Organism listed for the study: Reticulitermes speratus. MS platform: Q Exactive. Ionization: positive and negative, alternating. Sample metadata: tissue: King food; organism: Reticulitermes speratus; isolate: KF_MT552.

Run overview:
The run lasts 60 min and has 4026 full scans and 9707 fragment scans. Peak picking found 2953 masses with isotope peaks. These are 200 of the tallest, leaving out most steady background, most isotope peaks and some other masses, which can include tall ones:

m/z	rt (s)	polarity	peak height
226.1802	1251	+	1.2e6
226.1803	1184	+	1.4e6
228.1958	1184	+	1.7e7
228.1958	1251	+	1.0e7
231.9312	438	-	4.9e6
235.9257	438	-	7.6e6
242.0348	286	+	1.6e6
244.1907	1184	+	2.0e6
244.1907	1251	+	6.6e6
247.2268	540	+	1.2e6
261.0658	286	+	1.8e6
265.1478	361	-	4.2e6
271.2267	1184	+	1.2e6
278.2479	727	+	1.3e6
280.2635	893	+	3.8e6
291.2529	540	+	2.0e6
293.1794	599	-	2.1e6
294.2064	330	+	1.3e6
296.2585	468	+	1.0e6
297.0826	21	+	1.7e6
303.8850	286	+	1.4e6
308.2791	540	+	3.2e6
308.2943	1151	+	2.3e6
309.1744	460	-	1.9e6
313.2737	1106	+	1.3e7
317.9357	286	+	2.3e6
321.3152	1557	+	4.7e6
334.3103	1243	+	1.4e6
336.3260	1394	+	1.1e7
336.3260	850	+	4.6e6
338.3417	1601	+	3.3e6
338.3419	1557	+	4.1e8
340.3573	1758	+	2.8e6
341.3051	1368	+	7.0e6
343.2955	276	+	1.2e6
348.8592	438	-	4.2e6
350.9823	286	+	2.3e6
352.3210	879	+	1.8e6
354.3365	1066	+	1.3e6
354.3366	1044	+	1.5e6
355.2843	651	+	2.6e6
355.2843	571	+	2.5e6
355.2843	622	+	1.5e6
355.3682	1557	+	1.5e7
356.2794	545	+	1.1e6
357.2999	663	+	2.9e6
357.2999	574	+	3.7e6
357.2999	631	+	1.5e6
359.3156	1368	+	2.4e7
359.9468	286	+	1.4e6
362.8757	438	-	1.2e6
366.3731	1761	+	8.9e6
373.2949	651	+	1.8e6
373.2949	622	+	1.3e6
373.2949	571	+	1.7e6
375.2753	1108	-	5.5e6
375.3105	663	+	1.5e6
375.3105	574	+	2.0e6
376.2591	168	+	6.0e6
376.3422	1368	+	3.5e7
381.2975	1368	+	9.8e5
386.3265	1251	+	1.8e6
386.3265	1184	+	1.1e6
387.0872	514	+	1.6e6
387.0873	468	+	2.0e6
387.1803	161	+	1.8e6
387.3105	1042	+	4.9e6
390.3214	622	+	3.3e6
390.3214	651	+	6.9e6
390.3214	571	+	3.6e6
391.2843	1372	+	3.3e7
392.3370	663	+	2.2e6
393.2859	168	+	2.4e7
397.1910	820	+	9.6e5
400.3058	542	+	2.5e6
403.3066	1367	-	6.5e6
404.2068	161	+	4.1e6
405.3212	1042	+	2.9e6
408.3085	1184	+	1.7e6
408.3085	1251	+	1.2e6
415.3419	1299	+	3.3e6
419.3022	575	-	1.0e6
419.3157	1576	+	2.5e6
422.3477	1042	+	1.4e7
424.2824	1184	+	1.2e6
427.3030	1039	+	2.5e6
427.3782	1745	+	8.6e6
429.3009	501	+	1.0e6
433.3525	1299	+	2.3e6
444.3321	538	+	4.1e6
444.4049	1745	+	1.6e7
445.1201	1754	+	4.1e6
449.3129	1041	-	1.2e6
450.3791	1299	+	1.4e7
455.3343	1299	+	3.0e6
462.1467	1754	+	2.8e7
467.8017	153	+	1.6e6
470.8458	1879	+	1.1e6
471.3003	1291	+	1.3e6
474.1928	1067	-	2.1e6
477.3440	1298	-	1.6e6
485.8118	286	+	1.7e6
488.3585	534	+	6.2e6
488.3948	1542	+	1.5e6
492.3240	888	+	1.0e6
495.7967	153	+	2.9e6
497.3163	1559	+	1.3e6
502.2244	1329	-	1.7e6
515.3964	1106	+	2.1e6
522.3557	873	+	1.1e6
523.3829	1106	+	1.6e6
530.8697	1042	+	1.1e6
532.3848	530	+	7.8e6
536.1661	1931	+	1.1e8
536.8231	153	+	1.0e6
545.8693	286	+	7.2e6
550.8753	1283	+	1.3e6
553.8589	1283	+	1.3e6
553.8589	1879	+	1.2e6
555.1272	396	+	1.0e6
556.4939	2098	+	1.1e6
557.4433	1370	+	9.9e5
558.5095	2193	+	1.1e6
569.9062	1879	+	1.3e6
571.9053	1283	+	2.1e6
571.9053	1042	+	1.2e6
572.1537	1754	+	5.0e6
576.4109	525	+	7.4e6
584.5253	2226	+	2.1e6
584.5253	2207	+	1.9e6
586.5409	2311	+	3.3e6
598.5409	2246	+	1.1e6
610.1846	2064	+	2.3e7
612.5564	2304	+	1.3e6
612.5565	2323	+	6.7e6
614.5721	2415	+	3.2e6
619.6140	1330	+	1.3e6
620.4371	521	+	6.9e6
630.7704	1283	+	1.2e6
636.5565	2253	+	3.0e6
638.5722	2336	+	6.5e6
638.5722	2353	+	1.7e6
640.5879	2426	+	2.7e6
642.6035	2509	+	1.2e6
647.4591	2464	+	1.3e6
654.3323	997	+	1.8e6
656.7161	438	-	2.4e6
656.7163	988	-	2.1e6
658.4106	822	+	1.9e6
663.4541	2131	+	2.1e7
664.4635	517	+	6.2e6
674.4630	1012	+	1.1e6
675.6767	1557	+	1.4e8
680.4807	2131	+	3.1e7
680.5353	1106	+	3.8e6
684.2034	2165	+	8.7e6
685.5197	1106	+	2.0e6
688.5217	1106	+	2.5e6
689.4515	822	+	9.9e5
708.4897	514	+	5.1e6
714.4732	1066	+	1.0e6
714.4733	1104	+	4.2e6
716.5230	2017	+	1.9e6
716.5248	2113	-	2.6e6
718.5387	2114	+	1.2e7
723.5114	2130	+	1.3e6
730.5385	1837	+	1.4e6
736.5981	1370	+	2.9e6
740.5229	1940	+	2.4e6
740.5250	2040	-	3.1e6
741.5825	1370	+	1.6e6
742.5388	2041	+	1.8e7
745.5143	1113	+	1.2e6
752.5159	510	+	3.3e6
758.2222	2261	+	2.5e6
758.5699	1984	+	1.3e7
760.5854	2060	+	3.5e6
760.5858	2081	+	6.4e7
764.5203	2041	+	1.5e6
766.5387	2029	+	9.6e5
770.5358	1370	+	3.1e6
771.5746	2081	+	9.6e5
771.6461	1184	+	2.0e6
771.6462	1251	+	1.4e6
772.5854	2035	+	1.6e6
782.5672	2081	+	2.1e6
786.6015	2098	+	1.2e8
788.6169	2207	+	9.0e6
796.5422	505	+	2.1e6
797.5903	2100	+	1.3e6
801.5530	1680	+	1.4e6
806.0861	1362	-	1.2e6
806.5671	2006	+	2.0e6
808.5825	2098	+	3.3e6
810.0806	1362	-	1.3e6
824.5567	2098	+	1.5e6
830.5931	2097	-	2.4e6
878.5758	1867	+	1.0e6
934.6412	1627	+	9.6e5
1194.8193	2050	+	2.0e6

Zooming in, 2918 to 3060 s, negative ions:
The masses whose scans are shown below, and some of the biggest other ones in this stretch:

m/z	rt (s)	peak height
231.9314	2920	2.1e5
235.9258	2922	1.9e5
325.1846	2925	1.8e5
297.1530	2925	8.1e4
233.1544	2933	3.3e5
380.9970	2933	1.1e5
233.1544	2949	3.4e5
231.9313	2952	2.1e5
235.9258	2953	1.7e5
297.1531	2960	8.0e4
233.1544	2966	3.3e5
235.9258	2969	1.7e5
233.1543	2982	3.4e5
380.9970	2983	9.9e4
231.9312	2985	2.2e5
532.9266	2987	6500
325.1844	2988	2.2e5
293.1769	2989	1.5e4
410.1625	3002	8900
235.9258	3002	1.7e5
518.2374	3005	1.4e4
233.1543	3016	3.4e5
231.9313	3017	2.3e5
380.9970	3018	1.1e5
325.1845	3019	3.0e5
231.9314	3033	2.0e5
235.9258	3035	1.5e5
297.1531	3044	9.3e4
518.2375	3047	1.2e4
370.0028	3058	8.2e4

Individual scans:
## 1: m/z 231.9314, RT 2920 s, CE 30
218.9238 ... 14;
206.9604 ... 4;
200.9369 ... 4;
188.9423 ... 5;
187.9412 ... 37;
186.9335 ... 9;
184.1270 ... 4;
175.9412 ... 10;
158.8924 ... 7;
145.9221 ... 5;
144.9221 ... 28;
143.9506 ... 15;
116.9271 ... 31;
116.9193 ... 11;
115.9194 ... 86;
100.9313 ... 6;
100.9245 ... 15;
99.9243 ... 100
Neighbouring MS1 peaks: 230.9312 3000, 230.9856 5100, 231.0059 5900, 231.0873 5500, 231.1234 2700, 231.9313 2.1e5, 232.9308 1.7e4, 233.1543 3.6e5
Reads as inorganic or metal-containing ion.

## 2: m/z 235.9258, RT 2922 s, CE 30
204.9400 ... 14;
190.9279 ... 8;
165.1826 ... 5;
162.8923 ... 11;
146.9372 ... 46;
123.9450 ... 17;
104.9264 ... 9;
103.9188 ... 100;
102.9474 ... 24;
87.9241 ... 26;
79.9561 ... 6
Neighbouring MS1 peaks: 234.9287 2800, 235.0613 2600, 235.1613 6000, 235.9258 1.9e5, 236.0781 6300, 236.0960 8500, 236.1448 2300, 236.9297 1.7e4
Reads as inorganic or metal-containing ion.

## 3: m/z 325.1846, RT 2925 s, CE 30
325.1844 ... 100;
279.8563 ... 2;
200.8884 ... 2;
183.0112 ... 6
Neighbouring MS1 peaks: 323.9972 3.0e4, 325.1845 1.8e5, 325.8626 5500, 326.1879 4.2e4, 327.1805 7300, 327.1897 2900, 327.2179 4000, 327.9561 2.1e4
Best ion formula, uncertain: C18H29O3S-.

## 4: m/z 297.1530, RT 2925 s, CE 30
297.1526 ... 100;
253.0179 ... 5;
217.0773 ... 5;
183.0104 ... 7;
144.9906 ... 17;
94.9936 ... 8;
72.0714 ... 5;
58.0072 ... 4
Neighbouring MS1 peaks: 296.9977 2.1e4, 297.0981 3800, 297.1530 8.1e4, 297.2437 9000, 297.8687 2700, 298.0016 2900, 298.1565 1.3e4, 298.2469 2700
Ion formula C16H25O3S-; adduct and structure open.

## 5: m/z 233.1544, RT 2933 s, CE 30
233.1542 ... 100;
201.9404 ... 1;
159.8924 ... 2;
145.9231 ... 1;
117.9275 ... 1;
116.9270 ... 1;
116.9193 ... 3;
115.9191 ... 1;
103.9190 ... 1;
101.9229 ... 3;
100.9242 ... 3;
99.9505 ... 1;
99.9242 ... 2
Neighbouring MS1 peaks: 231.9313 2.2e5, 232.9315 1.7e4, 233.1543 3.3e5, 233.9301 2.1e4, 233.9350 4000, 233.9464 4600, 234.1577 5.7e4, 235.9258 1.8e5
Reads as inorganic or metal-containing ion.

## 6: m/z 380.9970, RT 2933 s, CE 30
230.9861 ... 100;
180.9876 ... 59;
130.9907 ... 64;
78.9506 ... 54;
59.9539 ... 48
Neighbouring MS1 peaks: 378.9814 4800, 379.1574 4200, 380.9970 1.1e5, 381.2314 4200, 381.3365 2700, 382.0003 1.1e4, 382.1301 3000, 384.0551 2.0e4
Reads as inorganic or metal-containing ion.

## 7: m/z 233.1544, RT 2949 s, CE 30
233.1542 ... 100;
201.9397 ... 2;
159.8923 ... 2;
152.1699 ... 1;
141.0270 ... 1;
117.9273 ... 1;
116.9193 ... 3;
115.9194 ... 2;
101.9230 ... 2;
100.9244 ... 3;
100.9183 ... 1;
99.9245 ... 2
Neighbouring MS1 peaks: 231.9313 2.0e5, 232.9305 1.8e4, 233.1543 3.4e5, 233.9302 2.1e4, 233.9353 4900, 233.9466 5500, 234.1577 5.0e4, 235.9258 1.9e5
Reads as inorganic or metal-containing ion.

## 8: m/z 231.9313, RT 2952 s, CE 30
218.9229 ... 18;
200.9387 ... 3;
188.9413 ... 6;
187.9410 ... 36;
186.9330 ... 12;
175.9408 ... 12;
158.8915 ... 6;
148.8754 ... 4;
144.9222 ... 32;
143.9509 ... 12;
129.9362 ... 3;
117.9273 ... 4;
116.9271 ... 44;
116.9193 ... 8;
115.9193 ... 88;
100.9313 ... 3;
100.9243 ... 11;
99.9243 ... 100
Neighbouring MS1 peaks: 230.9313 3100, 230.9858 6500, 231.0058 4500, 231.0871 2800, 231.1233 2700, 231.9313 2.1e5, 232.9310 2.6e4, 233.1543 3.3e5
Reads as inorganic or metal-containing ion.

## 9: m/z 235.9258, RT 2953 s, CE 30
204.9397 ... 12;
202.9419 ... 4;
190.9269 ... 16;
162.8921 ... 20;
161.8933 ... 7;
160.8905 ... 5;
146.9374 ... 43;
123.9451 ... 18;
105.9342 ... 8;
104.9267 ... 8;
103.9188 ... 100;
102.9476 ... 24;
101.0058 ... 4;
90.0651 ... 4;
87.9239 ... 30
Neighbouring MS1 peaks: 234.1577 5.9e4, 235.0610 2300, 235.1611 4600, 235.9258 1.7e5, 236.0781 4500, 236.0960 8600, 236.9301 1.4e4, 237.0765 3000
Reads as inorganic or metal-containing ion.

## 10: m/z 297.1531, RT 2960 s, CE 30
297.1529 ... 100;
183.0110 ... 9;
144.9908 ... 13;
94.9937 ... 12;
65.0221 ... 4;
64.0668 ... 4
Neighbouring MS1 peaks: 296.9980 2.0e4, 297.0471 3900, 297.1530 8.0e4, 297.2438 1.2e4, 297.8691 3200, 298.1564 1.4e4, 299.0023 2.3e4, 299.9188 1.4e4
Ion formula C16H25O3S-; adduct and structure open. A better scan would help confirm this.

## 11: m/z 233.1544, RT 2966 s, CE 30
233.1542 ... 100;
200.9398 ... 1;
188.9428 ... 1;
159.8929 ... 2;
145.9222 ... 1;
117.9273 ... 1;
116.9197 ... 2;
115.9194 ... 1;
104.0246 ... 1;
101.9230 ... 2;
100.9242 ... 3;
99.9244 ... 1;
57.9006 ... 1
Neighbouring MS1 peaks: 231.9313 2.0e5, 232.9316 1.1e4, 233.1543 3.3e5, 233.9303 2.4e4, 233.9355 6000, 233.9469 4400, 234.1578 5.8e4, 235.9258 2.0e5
Reads as inorganic or metal-containing ion.

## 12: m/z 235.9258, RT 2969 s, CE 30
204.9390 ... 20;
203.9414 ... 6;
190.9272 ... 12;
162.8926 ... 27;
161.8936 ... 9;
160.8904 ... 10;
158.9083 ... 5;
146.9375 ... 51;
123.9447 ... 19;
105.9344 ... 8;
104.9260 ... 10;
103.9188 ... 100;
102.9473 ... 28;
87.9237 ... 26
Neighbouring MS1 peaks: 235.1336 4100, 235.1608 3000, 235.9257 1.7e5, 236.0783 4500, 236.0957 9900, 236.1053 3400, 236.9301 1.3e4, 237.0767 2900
Reads as inorganic or metal-containing ion.

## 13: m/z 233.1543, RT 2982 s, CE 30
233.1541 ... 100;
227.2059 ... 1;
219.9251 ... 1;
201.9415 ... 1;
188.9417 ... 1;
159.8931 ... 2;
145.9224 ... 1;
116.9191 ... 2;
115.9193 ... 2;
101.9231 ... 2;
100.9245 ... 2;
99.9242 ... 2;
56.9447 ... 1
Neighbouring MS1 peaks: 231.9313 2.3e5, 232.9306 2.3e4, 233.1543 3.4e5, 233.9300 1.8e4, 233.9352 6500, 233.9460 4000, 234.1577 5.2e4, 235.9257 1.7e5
Reads as inorganic or metal-containing ion.

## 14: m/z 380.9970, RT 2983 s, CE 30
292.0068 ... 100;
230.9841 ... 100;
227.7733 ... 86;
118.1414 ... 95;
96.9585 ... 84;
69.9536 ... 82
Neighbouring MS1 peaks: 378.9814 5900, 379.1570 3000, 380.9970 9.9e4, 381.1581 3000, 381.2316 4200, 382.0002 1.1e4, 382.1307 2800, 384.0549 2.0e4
Reads as inorganic or metal-containing ion.

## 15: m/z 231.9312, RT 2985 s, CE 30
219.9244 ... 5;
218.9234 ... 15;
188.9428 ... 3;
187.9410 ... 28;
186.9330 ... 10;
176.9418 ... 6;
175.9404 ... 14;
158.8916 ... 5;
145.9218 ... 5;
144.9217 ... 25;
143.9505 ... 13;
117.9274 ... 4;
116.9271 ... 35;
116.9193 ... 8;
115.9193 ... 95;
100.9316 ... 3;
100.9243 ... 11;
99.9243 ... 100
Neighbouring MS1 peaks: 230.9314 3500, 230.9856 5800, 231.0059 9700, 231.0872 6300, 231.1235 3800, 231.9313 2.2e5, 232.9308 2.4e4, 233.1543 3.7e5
Reads as inorganic or metal-containing ion.

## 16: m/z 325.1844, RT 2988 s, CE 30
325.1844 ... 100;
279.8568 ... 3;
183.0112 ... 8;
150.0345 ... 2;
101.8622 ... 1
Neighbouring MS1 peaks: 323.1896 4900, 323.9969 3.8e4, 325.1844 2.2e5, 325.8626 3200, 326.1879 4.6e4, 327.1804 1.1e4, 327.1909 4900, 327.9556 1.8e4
Best ion formula, uncertain: C18H29O3S-.

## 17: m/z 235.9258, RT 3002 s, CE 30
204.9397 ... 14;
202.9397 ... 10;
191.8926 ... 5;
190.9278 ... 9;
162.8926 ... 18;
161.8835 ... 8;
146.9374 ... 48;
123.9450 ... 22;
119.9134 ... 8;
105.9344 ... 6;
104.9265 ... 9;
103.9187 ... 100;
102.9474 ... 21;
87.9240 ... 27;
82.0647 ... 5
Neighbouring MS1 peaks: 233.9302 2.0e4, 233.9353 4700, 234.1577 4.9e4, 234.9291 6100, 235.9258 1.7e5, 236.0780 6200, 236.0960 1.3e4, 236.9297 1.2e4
Reads as inorganic or metal-containing ion.

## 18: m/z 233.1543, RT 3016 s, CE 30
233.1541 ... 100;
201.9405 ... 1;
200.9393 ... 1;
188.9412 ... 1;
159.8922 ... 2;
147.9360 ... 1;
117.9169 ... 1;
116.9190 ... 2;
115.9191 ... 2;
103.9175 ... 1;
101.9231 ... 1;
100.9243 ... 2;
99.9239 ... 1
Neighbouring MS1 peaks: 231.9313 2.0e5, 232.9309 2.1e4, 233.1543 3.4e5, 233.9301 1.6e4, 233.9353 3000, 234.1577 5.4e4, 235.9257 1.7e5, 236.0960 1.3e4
Reads as inorganic or metal-containing ion.

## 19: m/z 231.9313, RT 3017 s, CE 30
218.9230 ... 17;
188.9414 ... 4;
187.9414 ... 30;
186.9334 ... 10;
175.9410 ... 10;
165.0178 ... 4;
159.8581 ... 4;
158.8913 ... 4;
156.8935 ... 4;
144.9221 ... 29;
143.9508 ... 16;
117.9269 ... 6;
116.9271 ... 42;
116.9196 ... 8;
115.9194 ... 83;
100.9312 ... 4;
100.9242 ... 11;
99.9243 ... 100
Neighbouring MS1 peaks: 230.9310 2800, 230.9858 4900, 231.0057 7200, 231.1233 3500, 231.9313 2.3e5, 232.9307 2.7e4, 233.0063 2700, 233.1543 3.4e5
Reads as inorganic or metal-containing ion.

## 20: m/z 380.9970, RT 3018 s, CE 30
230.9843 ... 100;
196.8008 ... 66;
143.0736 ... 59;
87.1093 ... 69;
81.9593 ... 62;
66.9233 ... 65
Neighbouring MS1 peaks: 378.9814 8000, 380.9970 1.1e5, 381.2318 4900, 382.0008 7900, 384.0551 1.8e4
Reads as inorganic or metal-containing ion.

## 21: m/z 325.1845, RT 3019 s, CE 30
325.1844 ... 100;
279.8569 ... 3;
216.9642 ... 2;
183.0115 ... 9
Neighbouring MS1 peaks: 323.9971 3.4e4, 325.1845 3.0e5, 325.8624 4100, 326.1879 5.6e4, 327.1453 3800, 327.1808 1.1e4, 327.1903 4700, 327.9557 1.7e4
Best ion formula, uncertain: C18H29O3S-.

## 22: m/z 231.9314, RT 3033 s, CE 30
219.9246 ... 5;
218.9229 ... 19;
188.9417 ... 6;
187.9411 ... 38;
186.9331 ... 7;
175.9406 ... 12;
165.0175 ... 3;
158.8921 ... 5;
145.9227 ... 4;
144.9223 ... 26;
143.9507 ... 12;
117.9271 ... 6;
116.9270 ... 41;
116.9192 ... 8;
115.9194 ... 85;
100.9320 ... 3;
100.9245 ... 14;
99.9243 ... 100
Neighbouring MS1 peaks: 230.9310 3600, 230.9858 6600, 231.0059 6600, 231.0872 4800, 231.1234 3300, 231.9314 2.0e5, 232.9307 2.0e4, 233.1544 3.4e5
Reads as inorganic or metal-containing ion.

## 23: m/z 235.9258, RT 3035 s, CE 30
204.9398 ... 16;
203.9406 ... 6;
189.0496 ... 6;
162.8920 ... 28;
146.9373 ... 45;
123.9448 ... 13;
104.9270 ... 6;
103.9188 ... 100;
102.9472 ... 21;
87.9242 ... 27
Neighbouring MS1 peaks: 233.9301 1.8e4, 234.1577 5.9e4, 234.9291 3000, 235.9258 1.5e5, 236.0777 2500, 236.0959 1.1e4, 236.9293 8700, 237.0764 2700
Reads as inorganic or metal-containing ion.

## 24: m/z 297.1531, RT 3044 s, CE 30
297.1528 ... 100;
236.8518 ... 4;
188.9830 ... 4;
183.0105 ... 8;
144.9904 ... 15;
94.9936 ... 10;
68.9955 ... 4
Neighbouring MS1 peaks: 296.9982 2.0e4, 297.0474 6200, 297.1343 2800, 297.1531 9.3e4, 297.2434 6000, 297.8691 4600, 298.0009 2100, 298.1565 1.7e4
Best ion formula, uncertain: C16H25O3S-. The call may need more than this one scan.

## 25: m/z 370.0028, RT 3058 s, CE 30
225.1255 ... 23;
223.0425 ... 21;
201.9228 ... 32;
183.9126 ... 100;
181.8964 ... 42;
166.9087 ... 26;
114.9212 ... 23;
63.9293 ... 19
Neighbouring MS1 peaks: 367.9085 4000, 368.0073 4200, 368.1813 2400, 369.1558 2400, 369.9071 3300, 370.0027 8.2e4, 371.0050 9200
Reads as inorganic or metal-containing ion.

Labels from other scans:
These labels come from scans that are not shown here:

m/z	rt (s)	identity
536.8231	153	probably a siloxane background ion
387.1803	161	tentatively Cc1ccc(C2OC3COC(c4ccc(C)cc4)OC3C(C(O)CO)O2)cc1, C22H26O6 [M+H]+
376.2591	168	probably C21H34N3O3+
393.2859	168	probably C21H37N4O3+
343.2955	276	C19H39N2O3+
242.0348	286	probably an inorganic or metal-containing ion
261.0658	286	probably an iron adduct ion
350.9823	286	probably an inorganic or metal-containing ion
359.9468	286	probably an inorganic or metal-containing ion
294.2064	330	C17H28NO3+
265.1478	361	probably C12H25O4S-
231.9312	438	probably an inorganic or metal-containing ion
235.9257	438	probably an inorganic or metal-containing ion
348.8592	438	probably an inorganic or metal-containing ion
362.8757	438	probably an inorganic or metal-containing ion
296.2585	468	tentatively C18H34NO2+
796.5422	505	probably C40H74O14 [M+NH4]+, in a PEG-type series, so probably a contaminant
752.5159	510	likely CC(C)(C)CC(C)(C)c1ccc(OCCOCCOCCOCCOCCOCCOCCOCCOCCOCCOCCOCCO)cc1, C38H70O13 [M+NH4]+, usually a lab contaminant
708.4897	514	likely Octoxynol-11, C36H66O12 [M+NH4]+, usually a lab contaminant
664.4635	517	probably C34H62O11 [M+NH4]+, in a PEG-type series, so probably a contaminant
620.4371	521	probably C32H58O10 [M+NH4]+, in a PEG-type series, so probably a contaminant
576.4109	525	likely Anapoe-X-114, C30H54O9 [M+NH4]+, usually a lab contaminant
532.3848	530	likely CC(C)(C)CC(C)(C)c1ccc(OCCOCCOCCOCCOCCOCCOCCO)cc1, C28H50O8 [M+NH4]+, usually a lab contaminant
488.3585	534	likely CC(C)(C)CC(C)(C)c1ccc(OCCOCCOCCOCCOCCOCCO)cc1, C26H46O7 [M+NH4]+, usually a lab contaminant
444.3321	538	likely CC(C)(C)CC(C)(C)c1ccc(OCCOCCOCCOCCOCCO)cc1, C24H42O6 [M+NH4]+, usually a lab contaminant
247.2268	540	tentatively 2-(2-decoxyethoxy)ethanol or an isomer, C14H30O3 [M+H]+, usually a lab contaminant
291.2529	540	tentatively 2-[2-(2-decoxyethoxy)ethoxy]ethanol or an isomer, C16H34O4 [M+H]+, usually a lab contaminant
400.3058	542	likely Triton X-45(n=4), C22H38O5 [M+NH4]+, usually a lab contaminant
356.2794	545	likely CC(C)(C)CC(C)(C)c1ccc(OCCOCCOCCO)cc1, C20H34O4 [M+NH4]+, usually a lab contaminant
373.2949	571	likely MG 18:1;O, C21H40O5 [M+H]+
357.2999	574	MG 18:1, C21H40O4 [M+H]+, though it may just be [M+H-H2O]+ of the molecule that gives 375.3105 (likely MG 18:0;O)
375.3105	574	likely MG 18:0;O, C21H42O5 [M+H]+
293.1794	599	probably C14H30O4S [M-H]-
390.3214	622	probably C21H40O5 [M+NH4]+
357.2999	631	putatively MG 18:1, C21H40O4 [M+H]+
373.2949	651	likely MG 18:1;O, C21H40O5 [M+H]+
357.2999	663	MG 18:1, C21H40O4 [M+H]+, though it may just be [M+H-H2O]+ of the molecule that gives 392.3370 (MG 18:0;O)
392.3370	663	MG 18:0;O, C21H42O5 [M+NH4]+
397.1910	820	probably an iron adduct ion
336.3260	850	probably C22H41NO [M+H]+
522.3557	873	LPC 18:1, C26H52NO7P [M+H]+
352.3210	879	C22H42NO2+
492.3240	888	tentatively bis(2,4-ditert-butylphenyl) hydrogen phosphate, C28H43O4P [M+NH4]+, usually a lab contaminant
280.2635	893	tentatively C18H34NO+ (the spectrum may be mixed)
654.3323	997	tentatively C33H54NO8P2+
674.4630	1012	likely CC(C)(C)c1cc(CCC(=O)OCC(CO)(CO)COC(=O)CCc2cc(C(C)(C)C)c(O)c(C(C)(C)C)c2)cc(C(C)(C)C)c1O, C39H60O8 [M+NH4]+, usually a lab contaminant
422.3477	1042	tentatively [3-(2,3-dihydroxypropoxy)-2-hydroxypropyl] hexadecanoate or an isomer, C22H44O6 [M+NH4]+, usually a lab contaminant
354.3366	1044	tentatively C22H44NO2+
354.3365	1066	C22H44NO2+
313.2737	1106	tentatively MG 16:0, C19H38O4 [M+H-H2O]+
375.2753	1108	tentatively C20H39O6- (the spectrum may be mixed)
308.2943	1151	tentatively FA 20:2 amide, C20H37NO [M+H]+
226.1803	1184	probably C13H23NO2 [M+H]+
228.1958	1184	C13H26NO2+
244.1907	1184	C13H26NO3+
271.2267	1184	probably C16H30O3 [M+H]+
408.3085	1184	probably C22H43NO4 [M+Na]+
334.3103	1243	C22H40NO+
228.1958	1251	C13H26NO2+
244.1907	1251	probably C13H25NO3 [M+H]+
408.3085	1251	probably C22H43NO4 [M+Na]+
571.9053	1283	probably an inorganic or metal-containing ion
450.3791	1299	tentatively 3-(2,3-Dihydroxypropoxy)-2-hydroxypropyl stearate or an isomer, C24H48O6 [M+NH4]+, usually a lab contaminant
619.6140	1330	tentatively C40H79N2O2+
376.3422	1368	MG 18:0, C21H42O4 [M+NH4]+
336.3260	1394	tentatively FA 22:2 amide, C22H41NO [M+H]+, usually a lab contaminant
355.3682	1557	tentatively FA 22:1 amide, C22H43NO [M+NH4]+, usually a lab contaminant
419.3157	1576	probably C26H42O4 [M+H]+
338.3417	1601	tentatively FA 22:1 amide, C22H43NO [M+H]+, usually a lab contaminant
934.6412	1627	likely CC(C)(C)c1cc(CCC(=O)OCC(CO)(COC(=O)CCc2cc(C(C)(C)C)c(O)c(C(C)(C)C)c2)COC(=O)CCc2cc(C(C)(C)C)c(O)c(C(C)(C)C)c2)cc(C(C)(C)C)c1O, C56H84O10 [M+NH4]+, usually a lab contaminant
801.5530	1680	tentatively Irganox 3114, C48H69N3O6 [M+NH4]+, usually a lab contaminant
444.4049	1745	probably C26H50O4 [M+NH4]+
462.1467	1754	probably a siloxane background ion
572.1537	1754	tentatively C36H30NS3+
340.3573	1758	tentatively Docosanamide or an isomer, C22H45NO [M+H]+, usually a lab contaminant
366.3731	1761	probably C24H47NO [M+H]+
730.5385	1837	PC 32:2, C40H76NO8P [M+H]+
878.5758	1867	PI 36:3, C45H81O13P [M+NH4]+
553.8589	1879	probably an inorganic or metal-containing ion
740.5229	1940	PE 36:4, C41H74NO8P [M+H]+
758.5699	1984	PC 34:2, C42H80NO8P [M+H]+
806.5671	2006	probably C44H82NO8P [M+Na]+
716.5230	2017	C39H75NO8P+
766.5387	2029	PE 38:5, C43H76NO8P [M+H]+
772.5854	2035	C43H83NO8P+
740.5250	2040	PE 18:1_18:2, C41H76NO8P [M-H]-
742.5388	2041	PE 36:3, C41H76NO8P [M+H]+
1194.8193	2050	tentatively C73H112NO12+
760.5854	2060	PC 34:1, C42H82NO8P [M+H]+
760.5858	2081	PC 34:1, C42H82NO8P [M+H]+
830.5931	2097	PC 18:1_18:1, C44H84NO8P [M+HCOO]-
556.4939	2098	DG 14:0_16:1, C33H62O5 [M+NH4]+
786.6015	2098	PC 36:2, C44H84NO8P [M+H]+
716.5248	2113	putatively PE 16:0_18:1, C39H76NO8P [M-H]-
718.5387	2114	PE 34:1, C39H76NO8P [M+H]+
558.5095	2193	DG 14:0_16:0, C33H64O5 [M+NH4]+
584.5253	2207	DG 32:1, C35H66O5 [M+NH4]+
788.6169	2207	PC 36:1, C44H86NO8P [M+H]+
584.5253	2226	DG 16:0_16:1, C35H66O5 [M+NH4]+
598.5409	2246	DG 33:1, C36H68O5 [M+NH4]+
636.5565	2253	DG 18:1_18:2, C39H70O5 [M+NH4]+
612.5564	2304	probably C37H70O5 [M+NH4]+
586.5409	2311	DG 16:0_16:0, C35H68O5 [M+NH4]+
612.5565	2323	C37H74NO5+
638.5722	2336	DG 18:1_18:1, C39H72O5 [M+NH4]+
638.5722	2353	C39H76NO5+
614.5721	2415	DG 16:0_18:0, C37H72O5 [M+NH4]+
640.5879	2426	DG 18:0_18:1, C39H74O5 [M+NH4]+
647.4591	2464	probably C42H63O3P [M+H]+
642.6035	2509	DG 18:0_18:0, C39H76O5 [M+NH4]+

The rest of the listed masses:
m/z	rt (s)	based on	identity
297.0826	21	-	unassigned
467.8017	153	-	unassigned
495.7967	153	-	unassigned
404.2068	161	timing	probably [M+NH4]+ of the molecule that gives 387.1803 (C22H26O6)
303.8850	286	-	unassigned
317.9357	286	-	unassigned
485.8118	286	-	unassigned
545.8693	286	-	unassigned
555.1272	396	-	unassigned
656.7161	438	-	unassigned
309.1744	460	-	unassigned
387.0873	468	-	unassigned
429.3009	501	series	probably an ethoxylated polymer, one of a series 44.026 Da apart in neutral mass
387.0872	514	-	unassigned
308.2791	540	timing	probably [M+NH4]+ of the molecule that gives 291.2529 (tentatively 2-[2-(2-decoxyethoxy)ethoxy]ethanol or an isomer), usually a lab contaminant
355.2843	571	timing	probably [M+H-H2O]+ of the molecule that gives 373.2949 (likely MG 18:1;O)
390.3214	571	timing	probably [M+NH4]+ of the molecule that gives 373.2949 (likely MG 18:1;O)
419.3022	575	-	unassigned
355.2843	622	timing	probably [M+H-H2O]+ of the molecule that gives 390.3214 (C21H40O5)
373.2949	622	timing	probably [M+H]+ of the molecule that gives 390.3214 (C21H40O5)
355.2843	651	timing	probably [M+H-H2O]+ of the molecule that gives 373.2949 (likely MG 18:1;O)
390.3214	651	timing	probably [M+NH4]+ of the molecule that gives 373.2949 (likely MG 18:1;O)
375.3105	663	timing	probably [M+H]+ of the molecule that gives 392.3370 (MG 18:0;O)
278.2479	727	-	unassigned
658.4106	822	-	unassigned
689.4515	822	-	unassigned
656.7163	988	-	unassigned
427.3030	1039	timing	probably [M+Na]+ of the molecule that gives 422.3477 (C22H44O6), usually a lab contaminant
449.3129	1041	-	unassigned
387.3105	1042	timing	probably [M+H-H2O]+ of the molecule that gives 422.3477 (C22H44O6), usually a lab contaminant
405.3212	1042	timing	probably [M+H]+ of the molecule that gives 422.3477 (C22H44O6), usually a lab contaminant
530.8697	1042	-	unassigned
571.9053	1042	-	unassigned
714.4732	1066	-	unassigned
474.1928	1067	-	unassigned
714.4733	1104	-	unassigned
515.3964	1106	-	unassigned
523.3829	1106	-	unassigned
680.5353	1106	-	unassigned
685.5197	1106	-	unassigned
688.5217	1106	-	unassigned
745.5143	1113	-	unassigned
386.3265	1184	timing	probably [M+H]+ of the molecule that gives 408.3085 (C22H43NO4)
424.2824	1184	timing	probably [M+K]+ of the molecule that gives 408.3085 (C22H43NO4)
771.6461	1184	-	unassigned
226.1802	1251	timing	probably [M+H-H2O]+ of the molecule that gives 244.1907 (C13H25NO3)
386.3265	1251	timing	probably [M+H]+ of the molecule that gives 408.3085 (C22H43NO4)
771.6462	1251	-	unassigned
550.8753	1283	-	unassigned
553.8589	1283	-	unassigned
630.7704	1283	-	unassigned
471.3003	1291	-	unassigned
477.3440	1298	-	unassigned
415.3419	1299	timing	probably [M+H-H2O]+ of the molecule that gives 450.3791 (C24H48O6), usually a lab contaminant
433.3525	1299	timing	probably [M+H]+ of the molecule that gives 450.3791 (C24H48O6), usually a lab contaminant
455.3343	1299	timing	probably [M+Na]+ of the molecule that gives 450.3791 (C24H48O6), usually a lab contaminant
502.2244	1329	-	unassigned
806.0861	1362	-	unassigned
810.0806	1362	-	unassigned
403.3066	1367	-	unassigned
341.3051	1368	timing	probably [M+H-H2O]+ of the molecule that gives 376.3422 (MG 18:0)
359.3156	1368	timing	probably [M+H]+ of the molecule that gives 376.3422 (MG 18:0)
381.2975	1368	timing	probably [M+Na]+ of the molecule that gives 376.3422 (MG 18:0)
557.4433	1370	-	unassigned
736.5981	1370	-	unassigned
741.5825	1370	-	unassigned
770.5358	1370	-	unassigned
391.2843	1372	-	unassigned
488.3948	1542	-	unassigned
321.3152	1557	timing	probably [M+H-NH3]+ of the molecule that gives 355.3682 (tentatively FA 22:1 amide), usually a lab contaminant
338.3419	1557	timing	probably [M+H]+ of the molecule that gives 355.3682 (tentatively FA 22:1 amide), usually a lab contaminant
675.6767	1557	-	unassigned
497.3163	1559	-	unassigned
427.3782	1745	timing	probably [M+H]+ of the molecule that gives 444.4049 (C26H50O4)
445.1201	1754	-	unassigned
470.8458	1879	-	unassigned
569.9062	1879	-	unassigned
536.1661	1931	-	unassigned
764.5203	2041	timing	probably [M+Na]+ of the molecule that gives 742.5388 (PE 36:3)
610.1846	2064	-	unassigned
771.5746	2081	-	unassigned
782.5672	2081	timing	probably [M+Na]+ of the molecule that gives 760.5858 (PC 34:1)
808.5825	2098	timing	probably [M+Na]+ of the molecule that gives 786.6015 (PC 36:2)
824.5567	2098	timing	probably [M+K]+ of the molecule that gives 786.6015 (PC 36:2)
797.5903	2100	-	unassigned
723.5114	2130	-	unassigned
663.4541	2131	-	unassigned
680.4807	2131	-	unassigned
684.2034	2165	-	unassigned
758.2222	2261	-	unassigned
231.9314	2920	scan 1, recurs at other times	probably an inorganic or metal-containing ion (perhaps background, or a peak's tail)
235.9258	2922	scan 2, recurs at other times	probably an inorganic or metal-containing ion (perhaps background, or a peak's tail)
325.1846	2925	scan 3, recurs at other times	tentatively C18H29O3S- (perhaps background, or a peak's tail)
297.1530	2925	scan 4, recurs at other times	probably C16H25O3S- (perhaps background, or a peak's tail)
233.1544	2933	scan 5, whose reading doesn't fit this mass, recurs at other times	unassigned (perhaps background, or a peak's tail)
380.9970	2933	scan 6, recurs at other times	probably an inorganic or metal-containing ion (perhaps background, or a peak's tail)
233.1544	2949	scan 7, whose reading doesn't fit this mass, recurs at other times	unassigned (perhaps background, or a peak's tail)
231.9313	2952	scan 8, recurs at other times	probably an inorganic or metal-containing ion (perhaps background, or a peak's tail)
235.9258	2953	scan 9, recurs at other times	probably an inorganic or metal-containing ion (perhaps background, or a peak's tail)
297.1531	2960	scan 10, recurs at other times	probably C16H25O3S- (perhaps background, or a peak's tail)
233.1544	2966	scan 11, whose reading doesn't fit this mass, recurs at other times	unassigned (perhaps background, or a peak's tail)
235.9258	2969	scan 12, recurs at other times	probably an inorganic or metal-containing ion (perhaps background, or a peak's tail)
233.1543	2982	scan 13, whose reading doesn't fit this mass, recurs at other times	unassigned (perhaps background, or a peak's tail)
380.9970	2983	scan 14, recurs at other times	probably an inorganic or metal-containing ion (perhaps background, or a peak's tail)
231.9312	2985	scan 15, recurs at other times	probably an inorganic or metal-containing ion (perhaps background, or a peak's tail)
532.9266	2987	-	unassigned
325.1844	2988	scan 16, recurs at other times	tentatively C18H29O3S- (perhaps background, or a peak's tail)
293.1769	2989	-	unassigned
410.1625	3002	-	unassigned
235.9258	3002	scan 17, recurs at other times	probably an inorganic or metal-containing ion (perhaps background, or a peak's tail)
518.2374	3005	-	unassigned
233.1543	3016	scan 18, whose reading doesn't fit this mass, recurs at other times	unassigned (perhaps background, or a peak's tail)
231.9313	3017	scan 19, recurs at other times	probably an inorganic or metal-containing ion (perhaps background, or a peak's tail)
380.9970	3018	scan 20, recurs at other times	probably an inorganic or metal-containing ion (perhaps background, or a peak's tail)
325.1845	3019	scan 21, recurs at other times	tentatively C18H29O3S- (perhaps background, or a peak's tail)
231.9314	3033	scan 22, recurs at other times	probably an inorganic or metal-containing ion (perhaps background, or a peak's tail)
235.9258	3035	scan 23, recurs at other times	probably an inorganic or metal-containing ion (perhaps background, or a peak's tail)
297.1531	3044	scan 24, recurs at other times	tentatively C16H25O3S- (perhaps background, or a peak's tail)
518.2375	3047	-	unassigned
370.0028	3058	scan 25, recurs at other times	probably an inorganic or metal-containing ion (perhaps background, or a peak's tail)

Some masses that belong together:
- At 161 s, 2 masses probably come from one molecule, tentatively Cc1ccc(C2OC3COC(c4ccc(C)cc4)OC3C(C(O)CO)O2)cc1 (C22H26O6): 387.1803 [M+H]+ and 404.2068 [M+NH4]+.
- At 540 s, 2 masses probably come from one molecule, tentatively 2-[2-(2-decoxyethoxy)ethoxy]ethanol or an isomer (C16H34O4), usually a lab contaminant: 291.2529 [M+H]+ and 308.2791 [M+NH4]+.
- At 571 s, 3 masses probably come from one molecule, likely MG 18:1;O (C21H40O5): 373.2949 [M+H]+, 390.3214 [M+NH4]+ and 355.2843 [M+H-H2O]+.
- At 622 s, 3 masses probably come from one molecule, C21H40O5: 390.3214 [M+NH4]+, 373.2949 [M+H]+ and 355.2843 [M+H-H2O]+.
- At 651 s, 3 masses probably come from one molecule, likely MG 18:1;O (C21H40O5): 373.2949 [M+H]+, 390.3214 [M+NH4]+ and 355.2843 [M+H-H2O]+.
- At 663 s, 2 masses probably come from one molecule, MG 18:0;O (C21H42O5): 392.3370 [M+NH4]+ and 375.3105 [M+H]+.
- At 1042 s, 4 masses probably come from one molecule, tentatively [3-(2,3-dihydroxypropoxy)-2-hydroxypropyl] hexadecanoate or an isomer (C22H44O6), usually a lab contaminant: 422.3477 [M+NH4]+, 405.3212 [M+H]+, 427.3030 [M+Na]+ and 387.3105 [M+H-H2O]+.
- At 1184 s, 3 masses probably come from one molecule, C22H43NO4: 408.3085 [M+Na]+, 386.3265 [M+H]+ and 424.2824 [M+K]+.
- At 1251 s, 2 masses probably come from one molecule, C13H25NO3: 244.1907 [M+H]+ and 226.1802 [M+H-H2O]+.
- At 1251 s, 2 masses probably come from one molecule, C22H43NO4: 408.3085 [M+Na]+ and 386.3265 [M+H]+.
- At 1299 s, 4 masses probably come from one molecule, tentatively 3-(2,3-Dihydroxypropoxy)-2-hydroxypropyl stearate or an isomer (C24H48O6), usually a lab contaminant: 450.3791 [M+NH4]+, 433.3525 [M+H]+, 455.3343 [M+Na]+ and 415.3419 [M+H-H2O]+.
- At 1368 s, 4 masses probably come from one molecule, MG 18:0 (C21H42O4): 376.3422 [M+NH4]+, 359.3156 [M+H]+, 381.2975 [M+Na]+ and 341.3051 [M+H-H2O]+.
- At 1557 s, 3 masses probably come from one molecule, tentatively FA 22:1 amide (C22H43NO), usually a lab contaminant: 355.3682 [M+NH4]+, 338.3419 [M+H]+ and 321.3152 [M+H-NH3]+.
- At 1745 s, 2 masses probably come from one molecule, C26H50O4: 444.4049 [M+NH4]+ and 427.3782 [M+H]+.
- At 2041 s, 2 masses probably come from one molecule, PE 36:3 (C41H76NO8P): 742.5388 [M+H]+ and 764.5203 [M+Na]+.
- At 2081 s, 2 masses probably come from one molecule, PC 34:1 (C42H82NO8P): 760.5858 [M+H]+ and 782.5672 [M+Na]+.
- At 2098 s, 3 masses probably come from one molecule, PC 36:2 (C44H84NO8P): 786.6015 [M+H]+, 808.5825 [M+Na]+ and 824.5567 [M+K]+.